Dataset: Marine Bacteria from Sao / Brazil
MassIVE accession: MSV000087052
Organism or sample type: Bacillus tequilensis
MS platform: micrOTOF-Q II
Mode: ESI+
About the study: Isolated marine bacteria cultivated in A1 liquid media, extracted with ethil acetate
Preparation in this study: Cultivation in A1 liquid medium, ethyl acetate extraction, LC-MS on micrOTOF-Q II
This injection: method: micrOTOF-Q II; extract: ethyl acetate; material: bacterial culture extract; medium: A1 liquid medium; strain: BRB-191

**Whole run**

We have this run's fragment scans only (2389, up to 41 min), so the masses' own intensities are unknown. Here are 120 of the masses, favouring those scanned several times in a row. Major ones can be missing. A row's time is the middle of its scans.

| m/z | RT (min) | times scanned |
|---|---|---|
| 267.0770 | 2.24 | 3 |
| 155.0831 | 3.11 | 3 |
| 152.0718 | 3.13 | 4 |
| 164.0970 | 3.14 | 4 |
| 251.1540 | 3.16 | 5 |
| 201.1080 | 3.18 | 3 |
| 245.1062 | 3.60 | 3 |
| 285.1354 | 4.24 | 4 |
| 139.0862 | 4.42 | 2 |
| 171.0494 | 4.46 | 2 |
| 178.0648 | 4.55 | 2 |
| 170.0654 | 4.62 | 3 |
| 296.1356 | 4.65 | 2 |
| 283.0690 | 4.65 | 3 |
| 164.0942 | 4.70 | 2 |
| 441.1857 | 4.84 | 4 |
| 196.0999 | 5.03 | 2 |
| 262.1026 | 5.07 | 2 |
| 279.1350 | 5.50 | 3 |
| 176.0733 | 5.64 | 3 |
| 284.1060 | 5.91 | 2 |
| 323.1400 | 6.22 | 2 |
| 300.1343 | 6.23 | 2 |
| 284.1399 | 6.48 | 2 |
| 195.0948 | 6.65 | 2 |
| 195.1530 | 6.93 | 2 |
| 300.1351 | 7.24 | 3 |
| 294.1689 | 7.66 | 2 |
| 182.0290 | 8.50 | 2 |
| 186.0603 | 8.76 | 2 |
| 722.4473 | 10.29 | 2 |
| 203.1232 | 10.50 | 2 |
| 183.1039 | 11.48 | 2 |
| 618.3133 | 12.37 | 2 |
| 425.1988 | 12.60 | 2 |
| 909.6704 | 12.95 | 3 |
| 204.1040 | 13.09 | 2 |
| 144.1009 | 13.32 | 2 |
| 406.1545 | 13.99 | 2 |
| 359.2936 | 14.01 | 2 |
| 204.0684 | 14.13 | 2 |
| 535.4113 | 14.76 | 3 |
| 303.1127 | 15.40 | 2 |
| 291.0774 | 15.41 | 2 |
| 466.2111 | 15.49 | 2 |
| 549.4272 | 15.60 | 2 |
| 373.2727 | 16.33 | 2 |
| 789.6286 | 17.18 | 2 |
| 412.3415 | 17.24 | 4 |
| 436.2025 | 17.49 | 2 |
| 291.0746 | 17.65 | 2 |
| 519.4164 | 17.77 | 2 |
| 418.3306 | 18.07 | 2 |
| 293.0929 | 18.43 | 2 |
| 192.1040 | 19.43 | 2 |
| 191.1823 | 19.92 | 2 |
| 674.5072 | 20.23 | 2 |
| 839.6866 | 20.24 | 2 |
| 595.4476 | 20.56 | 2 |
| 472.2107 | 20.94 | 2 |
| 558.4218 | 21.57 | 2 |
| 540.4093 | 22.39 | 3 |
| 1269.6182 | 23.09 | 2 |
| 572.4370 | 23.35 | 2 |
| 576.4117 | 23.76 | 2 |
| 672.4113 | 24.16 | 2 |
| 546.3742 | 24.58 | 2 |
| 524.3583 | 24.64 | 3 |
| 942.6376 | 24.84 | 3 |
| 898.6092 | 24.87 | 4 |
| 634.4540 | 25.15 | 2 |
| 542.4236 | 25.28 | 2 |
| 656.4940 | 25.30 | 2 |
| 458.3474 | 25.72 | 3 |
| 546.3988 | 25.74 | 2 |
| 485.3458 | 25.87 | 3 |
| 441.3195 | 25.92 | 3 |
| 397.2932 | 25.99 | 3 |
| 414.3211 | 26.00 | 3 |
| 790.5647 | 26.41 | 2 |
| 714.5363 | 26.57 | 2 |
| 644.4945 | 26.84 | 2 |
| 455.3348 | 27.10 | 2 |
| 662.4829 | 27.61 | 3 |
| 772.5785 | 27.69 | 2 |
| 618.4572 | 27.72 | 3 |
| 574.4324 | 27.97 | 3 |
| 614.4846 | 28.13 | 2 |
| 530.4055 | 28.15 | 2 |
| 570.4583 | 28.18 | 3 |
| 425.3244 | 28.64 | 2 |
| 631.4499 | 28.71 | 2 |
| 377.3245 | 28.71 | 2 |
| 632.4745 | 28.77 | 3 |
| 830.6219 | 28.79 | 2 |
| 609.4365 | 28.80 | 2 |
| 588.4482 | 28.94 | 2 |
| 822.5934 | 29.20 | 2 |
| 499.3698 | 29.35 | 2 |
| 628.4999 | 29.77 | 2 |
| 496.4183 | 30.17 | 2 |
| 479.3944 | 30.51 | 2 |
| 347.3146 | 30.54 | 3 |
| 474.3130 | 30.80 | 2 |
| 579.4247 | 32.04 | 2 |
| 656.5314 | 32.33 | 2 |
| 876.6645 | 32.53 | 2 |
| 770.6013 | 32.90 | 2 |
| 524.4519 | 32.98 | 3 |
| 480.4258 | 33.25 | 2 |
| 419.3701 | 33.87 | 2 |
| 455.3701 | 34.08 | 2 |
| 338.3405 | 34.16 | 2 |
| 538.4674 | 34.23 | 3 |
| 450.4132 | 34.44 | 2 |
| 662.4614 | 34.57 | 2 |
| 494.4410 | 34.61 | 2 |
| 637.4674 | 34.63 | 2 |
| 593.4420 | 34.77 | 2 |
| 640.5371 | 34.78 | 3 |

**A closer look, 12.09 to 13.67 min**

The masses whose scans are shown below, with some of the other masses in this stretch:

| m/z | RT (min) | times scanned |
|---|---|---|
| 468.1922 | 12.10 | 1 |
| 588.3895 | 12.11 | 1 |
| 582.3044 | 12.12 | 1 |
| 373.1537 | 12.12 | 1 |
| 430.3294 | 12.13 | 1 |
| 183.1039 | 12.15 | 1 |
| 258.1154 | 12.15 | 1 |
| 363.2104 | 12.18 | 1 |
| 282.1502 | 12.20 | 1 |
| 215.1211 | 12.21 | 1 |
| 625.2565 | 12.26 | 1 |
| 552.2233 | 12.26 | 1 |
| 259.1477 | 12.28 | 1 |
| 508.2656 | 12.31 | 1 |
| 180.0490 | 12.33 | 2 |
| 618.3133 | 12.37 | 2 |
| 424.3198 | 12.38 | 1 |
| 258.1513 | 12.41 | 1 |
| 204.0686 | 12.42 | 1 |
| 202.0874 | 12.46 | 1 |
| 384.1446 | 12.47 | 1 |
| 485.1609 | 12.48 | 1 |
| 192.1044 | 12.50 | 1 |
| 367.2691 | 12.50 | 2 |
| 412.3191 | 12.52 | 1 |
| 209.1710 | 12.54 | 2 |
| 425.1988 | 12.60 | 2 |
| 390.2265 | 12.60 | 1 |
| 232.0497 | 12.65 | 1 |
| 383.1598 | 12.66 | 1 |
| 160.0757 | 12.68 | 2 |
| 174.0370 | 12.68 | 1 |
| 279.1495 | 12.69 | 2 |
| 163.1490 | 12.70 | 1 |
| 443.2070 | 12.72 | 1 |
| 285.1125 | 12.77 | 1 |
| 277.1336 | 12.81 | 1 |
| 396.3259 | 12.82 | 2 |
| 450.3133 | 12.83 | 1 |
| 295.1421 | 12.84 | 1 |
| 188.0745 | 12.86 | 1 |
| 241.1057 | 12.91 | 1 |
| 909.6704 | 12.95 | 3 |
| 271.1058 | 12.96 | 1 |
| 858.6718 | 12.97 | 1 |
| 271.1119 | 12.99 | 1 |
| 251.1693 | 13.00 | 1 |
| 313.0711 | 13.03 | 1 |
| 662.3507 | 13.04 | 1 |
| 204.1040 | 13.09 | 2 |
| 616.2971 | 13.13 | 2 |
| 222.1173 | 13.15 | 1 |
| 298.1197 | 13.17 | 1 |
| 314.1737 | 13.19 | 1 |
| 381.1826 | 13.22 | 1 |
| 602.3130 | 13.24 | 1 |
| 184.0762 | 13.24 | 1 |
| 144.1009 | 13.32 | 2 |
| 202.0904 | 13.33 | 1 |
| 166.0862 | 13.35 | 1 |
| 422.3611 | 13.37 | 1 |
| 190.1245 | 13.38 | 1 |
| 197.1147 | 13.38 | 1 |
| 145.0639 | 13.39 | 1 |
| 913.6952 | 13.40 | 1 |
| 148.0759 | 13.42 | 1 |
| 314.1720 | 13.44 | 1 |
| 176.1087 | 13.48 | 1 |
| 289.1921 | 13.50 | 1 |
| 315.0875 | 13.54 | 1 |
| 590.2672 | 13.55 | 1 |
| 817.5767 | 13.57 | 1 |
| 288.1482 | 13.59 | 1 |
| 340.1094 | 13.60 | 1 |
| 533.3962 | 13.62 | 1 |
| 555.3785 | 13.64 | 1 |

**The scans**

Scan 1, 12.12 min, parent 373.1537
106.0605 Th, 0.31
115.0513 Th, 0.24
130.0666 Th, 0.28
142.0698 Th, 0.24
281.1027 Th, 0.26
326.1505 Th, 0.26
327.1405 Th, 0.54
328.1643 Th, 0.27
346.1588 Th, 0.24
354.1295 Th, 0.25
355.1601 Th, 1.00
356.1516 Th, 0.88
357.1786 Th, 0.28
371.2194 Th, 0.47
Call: No confident formula. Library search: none.

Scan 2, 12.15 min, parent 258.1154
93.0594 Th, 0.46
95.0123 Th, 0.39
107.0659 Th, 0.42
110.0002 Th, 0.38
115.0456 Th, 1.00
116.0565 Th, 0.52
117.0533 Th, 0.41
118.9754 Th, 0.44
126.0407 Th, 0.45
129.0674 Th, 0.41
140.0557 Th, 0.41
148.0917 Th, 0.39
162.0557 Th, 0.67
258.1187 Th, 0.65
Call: Small ions: 117.0533 C5H9O3+. No confident formula. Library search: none.

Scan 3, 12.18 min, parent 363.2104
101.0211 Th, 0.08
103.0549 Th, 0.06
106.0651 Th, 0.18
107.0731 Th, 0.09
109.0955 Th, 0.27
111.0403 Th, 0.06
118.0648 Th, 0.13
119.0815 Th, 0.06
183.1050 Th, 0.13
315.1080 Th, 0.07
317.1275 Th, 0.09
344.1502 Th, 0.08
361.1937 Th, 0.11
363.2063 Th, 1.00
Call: Small ions: 106.0651 C7H8N+. No confident formula. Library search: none.

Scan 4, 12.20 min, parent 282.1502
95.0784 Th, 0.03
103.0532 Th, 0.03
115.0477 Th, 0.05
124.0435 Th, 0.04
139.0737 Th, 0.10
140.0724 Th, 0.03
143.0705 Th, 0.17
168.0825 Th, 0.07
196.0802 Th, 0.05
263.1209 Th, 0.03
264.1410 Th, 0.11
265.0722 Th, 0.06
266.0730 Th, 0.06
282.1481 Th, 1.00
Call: Formula candidates: C15H24NO2S+, score 0.11. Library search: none.

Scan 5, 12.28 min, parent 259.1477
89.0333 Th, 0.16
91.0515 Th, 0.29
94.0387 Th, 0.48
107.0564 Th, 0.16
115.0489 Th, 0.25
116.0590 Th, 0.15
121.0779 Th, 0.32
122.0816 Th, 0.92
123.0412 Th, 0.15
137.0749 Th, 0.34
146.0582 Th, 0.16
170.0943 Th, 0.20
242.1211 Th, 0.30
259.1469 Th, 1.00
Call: Precursor loses NH3 to 242.1211. No confident formula. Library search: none.

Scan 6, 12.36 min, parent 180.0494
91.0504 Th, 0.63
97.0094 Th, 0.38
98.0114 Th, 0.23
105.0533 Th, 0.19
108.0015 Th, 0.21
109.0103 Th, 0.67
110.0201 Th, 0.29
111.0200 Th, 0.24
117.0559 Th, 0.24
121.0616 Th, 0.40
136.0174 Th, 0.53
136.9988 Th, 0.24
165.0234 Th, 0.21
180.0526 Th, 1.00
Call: Small ions: 105.0533 C4H9O3+. No confident formula. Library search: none.

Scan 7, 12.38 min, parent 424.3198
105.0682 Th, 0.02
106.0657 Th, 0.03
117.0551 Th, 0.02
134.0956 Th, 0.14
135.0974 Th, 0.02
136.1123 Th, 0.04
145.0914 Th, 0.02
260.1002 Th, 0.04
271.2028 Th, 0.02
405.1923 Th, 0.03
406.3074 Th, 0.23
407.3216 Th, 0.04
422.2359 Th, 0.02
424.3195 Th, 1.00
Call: Tentative composition C28H42NO2+. Estimated probability 0.63.
Peaks:
- 424.3195 = C28H42NO2+ (precursor)
- 406.3074 = C28H40NO+ (H2O lost)
- 271.2028 = C19H27O+ (C9H15NO lost)
- 136.1123 = C9H14N+
- 134.0956 = C9H12N+
- 106.0657 = C7H8N+
- 105.0682 = C8H9+

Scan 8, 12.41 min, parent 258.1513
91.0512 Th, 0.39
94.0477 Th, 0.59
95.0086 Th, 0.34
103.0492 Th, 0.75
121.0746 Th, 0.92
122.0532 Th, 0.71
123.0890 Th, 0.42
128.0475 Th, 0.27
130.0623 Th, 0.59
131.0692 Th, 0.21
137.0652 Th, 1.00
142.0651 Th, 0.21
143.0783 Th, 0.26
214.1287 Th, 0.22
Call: Small ions: 142.0651 C10H8N+. No confident formula. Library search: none.

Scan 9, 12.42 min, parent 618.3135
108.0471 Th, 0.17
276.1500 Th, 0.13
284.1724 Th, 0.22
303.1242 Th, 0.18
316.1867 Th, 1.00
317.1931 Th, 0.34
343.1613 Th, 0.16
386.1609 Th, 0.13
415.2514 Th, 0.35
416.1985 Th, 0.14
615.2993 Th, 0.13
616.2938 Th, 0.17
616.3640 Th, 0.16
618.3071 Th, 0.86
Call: No confident formula. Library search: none.

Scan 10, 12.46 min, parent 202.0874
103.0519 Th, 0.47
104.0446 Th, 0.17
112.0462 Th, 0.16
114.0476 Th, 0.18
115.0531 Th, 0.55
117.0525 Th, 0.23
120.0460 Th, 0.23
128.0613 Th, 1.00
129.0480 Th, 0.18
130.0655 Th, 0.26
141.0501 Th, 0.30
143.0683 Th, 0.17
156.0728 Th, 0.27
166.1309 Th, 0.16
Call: No confident formula. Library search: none.

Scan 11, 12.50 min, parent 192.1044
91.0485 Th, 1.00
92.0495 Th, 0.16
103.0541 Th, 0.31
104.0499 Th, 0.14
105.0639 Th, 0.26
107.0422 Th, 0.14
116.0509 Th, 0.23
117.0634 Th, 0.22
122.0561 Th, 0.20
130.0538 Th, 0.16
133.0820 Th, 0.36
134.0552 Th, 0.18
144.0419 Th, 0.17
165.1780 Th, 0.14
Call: No confident formula. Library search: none.

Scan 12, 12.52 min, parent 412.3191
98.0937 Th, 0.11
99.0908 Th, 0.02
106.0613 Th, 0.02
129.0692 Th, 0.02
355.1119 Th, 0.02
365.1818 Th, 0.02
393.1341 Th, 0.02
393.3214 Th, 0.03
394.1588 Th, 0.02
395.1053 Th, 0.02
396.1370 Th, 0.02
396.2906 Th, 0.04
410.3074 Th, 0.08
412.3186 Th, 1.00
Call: Tentative composition C27H42NO2+. Another ion of the same compound would help confirm this.

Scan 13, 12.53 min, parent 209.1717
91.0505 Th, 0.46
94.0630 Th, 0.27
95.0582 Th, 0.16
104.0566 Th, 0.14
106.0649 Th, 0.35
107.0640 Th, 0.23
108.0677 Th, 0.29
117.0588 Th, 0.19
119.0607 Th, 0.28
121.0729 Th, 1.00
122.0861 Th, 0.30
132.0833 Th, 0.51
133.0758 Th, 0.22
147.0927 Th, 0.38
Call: No confident formula. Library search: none.

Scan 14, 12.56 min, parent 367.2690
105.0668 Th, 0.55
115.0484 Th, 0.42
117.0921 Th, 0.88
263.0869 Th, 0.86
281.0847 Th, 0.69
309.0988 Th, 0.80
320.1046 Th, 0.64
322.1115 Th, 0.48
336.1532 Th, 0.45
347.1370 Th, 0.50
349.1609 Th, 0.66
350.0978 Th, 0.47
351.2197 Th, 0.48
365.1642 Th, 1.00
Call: Small ions: 117.0921 C6H13O2+, 115.0484 C4H7N2O2+. No confident formula. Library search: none.

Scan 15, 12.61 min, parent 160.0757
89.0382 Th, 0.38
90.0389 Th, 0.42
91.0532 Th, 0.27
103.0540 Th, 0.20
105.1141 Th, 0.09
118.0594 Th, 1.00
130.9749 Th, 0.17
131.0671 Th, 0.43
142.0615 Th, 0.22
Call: The ion is C10H10NO+. Some main peaks are unassigned, so the spectrum may be mixed.

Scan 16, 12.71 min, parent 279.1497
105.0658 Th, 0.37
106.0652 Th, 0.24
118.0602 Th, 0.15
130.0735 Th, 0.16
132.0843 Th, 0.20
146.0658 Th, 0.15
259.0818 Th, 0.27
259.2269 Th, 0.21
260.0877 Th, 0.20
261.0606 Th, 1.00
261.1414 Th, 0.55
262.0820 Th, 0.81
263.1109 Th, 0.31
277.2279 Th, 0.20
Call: Small ions: 106.0652 C7H8N+. No confident formula. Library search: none.

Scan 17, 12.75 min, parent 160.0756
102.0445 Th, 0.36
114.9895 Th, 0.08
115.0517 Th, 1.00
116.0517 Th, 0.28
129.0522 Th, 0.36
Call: The ion is C10H10NO+. Some main peaks are unassigned, so the spectrum may be mixed.

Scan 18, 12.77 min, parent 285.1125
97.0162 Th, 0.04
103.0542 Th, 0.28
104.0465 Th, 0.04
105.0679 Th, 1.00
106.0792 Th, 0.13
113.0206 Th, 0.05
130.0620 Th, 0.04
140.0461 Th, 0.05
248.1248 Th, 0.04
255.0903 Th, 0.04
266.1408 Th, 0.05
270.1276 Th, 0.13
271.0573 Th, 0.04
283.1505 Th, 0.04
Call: [M+H]+ of C17H16O4; a weak lead is Caffeic acid phenethyl ester, O=C(C=Cc1ccc(O)c(O)c1)OCCc1ccccc1 or something close to it. Estimated probability 0.53.
Peaks:
- 105.0679 = C8H9+ (C9H8O4 lost)
- 103.0542 = C8H7+ (C9H10O4 lost)
Possible structures for C17H16O4 [M+H]+ (probability):
- Caffeic acid phenethyl ester, O=C(C=Cc1ccc(O)c(O)c1)OCCc1ccccc1 (0.25)
- other (0.75)

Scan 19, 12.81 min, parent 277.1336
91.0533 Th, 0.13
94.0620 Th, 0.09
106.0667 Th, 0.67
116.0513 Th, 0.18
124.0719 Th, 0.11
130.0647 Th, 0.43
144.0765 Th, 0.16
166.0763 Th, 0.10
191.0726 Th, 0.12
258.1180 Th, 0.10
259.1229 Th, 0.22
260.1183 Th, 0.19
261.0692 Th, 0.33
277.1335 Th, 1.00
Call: Precursor loses H2O to 259.1229. Small ions: 130.0647 C9H8N+. Often a marker: 130.0647 (indole methylene); isomers are possible. No confident formula. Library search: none.

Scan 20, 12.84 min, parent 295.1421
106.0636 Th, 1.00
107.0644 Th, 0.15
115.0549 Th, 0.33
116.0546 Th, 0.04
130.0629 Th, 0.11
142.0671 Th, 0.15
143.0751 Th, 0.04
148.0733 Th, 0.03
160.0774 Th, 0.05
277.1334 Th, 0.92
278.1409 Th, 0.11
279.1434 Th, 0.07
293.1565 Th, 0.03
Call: Tentative composition C18H19N2O2+. Estimated probability 0.60.
Peaks:
- 277.1334 = C18H17N2O+ (H2O lost)
- 130.0629 = C9H8N+ (C9H11NO2 lost)
- 115.0549 = C9H7+ (C9H12N2O2 lost)
- 106.0636 = C7H8N+ (C11H11NO2 lost)

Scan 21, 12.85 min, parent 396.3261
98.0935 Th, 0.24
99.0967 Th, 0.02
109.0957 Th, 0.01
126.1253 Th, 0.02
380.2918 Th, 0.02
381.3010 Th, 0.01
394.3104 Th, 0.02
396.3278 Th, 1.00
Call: The ion is C27H42NO+.

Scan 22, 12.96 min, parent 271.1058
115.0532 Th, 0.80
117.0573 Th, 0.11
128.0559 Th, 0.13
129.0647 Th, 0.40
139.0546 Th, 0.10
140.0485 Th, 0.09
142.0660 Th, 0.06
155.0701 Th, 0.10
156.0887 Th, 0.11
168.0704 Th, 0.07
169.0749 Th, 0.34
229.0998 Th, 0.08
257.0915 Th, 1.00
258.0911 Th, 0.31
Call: Formula candidates: C15H15N2O3+, score 0.18. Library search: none.

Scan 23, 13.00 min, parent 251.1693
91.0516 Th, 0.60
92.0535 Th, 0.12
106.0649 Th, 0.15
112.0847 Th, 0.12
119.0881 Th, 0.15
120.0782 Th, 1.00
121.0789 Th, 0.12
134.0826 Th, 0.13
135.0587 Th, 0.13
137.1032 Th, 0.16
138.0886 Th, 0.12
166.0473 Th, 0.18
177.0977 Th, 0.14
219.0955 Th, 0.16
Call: No confident formula. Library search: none.

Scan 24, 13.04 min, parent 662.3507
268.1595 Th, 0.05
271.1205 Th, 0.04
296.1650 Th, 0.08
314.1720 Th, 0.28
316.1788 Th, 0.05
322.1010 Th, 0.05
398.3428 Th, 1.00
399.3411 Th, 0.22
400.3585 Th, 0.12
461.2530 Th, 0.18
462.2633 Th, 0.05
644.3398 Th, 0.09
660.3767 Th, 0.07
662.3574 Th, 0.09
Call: Tentative composition C31H48N7O9+. Estimated probability 0.69.
Peaks:
- 644.3398 = C31H46N7O8+ (H2O lost)
- 268.1595 = C8H22N5O5+
Possible structures for C31H47N7O9 [M+H]+ (probability):
- Padanamide A, COCC(=O)NC(C(=O)N1NCCCC1C(=O)NC(Cc1ccccc1)C(O)C(C)C(=O)NC1CCN(C(N)=O)C1=O)C(O)C(C)C (0.44)
- COCC(=O)NC(C(=O)C(C)C)C(O)N1NCCCC1C(=O)NC(Cc1ccccc1)C(O)C(C)C(=O)NC1CCN(C(N)=O)C1=O (0.04)
- other (0.52)

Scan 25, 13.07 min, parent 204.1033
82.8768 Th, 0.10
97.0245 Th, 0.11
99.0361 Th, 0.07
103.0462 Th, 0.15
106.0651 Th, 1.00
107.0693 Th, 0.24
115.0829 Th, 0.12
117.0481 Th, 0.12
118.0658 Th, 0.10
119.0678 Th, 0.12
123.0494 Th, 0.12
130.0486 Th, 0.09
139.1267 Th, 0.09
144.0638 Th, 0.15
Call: Tentative composition C12H14NO2+. Some main peaks are unassigned, so the spectrum may be mixed.

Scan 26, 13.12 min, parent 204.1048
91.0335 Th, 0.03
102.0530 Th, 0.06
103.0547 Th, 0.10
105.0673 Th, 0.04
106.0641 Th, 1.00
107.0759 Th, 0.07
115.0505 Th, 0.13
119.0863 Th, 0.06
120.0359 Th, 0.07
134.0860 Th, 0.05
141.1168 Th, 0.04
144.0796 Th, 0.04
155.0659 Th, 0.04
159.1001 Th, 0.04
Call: Small ions: 102.0530 C4H8NO2+. Formula candidates: C9H18NO2S+, score 0.24. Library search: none.

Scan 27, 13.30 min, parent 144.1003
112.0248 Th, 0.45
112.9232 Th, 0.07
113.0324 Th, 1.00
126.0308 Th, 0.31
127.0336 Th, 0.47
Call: The ion is C7H14NO2+. Some main peaks are unassigned, so the spectrum may be mixed.

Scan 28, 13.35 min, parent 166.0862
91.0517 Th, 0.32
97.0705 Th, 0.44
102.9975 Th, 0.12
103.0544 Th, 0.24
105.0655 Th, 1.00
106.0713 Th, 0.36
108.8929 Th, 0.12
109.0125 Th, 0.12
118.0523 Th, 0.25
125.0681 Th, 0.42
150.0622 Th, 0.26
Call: Tentative composition C9H12NO2+. Some main peaks are unassigned, so the spectrum may be mixed.

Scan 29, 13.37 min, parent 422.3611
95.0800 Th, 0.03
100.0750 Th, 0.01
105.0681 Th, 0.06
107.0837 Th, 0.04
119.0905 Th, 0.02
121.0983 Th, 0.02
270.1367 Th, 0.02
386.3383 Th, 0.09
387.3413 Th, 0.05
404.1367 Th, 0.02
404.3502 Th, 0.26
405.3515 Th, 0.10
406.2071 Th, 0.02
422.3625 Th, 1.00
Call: Tentative composition C26H48NO3+. Estimated probability 0.74.
Peaks:
- 422.3625 = C26H48NO3+ (precursor)
- 404.3502 = C26H46NO2+ (H2O lost)
- 386.3383 = C26H44NO+ (2 H2O lost)
- 107.0837 = C8H11+
- 105.0681 = C8H9+
- 100.0750 = C5H10NO+

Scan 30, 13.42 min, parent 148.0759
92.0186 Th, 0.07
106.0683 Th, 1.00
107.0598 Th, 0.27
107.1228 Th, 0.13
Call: Tentative composition C9H10NO+. Some main peaks are unassigned, so the spectrum may be mixed.

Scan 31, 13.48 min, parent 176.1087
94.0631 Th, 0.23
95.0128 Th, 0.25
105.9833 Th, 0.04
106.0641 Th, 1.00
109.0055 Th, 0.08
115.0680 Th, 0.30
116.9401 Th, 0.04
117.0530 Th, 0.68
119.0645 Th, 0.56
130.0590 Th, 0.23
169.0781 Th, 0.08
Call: No confident formula. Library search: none.

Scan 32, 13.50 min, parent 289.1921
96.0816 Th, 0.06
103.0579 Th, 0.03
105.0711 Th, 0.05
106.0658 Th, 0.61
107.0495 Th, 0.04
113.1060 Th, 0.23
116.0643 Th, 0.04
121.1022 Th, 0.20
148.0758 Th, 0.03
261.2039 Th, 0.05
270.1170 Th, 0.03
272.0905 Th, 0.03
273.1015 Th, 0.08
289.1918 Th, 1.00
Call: Tentative composition C17H25N2O2+. Estimated probability 0.60.
Peaks:
- 289.1918 = C17H25N2O2+ (precursor)
- 148.0758 = C9H10NO+ (C8H15NO lost)
- 121.1022 = C9H13+ (C8H12N2O2 lost)
- 113.1060 = C6H13N2+ (C11H12O2 lost)
- 107.0495 = C7H7O+ (C10H18N2O lost)
- 106.0658 = C7H8N+ (C10H17NO2 lost)
- 105.0711 = C8H9+ (C9H16N2O2 lost)
- 96.0816 = C6H10N+ (C11H15NO2 lost)

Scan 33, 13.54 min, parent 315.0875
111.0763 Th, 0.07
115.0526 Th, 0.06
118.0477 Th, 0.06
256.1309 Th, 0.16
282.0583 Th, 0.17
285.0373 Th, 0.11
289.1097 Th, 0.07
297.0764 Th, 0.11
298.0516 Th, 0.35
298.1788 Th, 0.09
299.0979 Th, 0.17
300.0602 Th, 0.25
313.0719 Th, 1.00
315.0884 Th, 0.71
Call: Tentative composition C17H15O6+.

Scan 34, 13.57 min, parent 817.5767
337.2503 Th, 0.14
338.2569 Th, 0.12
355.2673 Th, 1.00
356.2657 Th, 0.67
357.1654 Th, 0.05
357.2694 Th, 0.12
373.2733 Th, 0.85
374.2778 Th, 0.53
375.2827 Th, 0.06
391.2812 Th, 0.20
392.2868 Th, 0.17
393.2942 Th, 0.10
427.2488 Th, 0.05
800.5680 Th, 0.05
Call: Tentative composition C48H81O10+. Estimated probability 0.72.
Peaks:
- 393.2942 = C24H41O4+
- 391.2812 = C24H39O4+
- 373.2733 = C24H37O3+
- 337.2503 = C24H33O+

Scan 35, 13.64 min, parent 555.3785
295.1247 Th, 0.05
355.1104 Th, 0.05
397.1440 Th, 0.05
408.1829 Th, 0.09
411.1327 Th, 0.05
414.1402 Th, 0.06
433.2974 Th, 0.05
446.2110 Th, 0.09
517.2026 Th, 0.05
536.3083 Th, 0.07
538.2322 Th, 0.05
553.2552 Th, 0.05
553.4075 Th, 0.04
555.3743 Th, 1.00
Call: The ion is C31H52N2NaO5+. Another ion of the same compound would help confirm this.

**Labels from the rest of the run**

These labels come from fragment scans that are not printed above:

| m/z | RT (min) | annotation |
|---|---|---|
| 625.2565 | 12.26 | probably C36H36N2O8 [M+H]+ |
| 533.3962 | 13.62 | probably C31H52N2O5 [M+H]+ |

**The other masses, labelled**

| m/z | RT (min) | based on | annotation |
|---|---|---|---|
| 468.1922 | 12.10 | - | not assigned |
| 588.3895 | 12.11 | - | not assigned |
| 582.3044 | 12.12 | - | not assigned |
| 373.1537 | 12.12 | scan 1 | not assigned |
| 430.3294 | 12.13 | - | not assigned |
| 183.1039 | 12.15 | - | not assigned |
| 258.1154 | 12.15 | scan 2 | not assigned |
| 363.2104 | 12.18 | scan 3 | not assigned |
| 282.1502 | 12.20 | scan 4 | not assigned |
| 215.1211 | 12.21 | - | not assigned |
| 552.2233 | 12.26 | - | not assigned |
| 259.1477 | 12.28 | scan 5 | not assigned |
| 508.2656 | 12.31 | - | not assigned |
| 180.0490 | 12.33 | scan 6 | not assigned |
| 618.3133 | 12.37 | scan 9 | not assigned |
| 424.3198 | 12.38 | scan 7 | tentatively C28H42NO2+ |
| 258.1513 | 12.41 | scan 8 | not assigned |
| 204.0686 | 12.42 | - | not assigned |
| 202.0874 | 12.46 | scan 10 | not assigned |
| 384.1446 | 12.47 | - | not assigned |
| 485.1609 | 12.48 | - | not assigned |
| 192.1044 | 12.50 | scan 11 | not assigned |
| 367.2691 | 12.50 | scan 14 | not assigned |
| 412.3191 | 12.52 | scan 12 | tentatively C27H42NO2+ |
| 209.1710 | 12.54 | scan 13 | not assigned |
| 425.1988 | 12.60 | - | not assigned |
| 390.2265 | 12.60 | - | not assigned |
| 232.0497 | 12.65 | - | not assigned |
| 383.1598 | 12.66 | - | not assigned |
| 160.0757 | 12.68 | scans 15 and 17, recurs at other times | probably C10H10NO+ (the spectrum may be mixed) (perhaps background, or a peak's tail) |
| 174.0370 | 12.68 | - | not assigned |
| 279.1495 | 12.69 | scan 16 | not assigned |
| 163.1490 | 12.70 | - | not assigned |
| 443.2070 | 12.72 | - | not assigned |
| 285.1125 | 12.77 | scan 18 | tentatively Caffeic acid phenethyl ester or an isomer, C17H16O4 [M+H]+ |
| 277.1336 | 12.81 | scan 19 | not assigned |
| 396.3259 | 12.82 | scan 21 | probably C27H42NO+ |
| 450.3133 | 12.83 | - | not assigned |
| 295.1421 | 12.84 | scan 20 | tentatively C18H19N2O2+ |
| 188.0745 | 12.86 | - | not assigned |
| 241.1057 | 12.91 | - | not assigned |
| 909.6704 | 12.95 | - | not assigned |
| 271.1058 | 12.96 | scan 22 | not assigned |
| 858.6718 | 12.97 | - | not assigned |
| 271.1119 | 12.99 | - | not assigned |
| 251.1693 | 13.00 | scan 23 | not assigned |
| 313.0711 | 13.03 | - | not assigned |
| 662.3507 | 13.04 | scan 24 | tentatively C31H48N7O9+ |
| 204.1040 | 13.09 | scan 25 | tentatively C12H14NO2+ (the spectrum may be mixed) |
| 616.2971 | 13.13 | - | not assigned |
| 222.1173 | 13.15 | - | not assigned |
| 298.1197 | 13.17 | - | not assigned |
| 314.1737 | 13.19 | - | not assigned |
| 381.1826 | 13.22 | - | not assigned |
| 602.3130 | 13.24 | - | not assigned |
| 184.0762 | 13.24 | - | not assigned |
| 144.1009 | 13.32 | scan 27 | probably C7H14NO2+ (the spectrum may be mixed) |
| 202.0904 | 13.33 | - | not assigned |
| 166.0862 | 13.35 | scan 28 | tentatively C9H12NO2+ (the spectrum may be mixed) |
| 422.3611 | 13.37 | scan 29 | tentatively C26H48NO3+ |
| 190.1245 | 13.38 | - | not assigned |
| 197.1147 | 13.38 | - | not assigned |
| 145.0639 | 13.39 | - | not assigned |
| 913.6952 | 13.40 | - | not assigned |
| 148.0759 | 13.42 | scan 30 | tentatively C9H10NO+ (the spectrum may be mixed) |
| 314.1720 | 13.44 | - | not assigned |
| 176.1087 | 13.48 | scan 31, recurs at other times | not assigned (perhaps background, or a peak's tail) |
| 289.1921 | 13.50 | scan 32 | tentatively C17H25N2O2+ |
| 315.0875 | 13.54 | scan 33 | tentatively C17H15O6+ |
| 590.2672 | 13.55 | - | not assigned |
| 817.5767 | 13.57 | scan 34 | tentatively C48H81O10+ |
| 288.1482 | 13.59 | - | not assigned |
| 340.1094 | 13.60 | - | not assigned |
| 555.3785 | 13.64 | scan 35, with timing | probably [M+Na]+ of the molecule that gives 533.3962 (C31H52N2O5) |

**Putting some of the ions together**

- At 13.62 min, 2 masses probably come from one molecule, C31H52N2O5: 533.3962 [M+H]+ and 555.3785 [M+Na]+.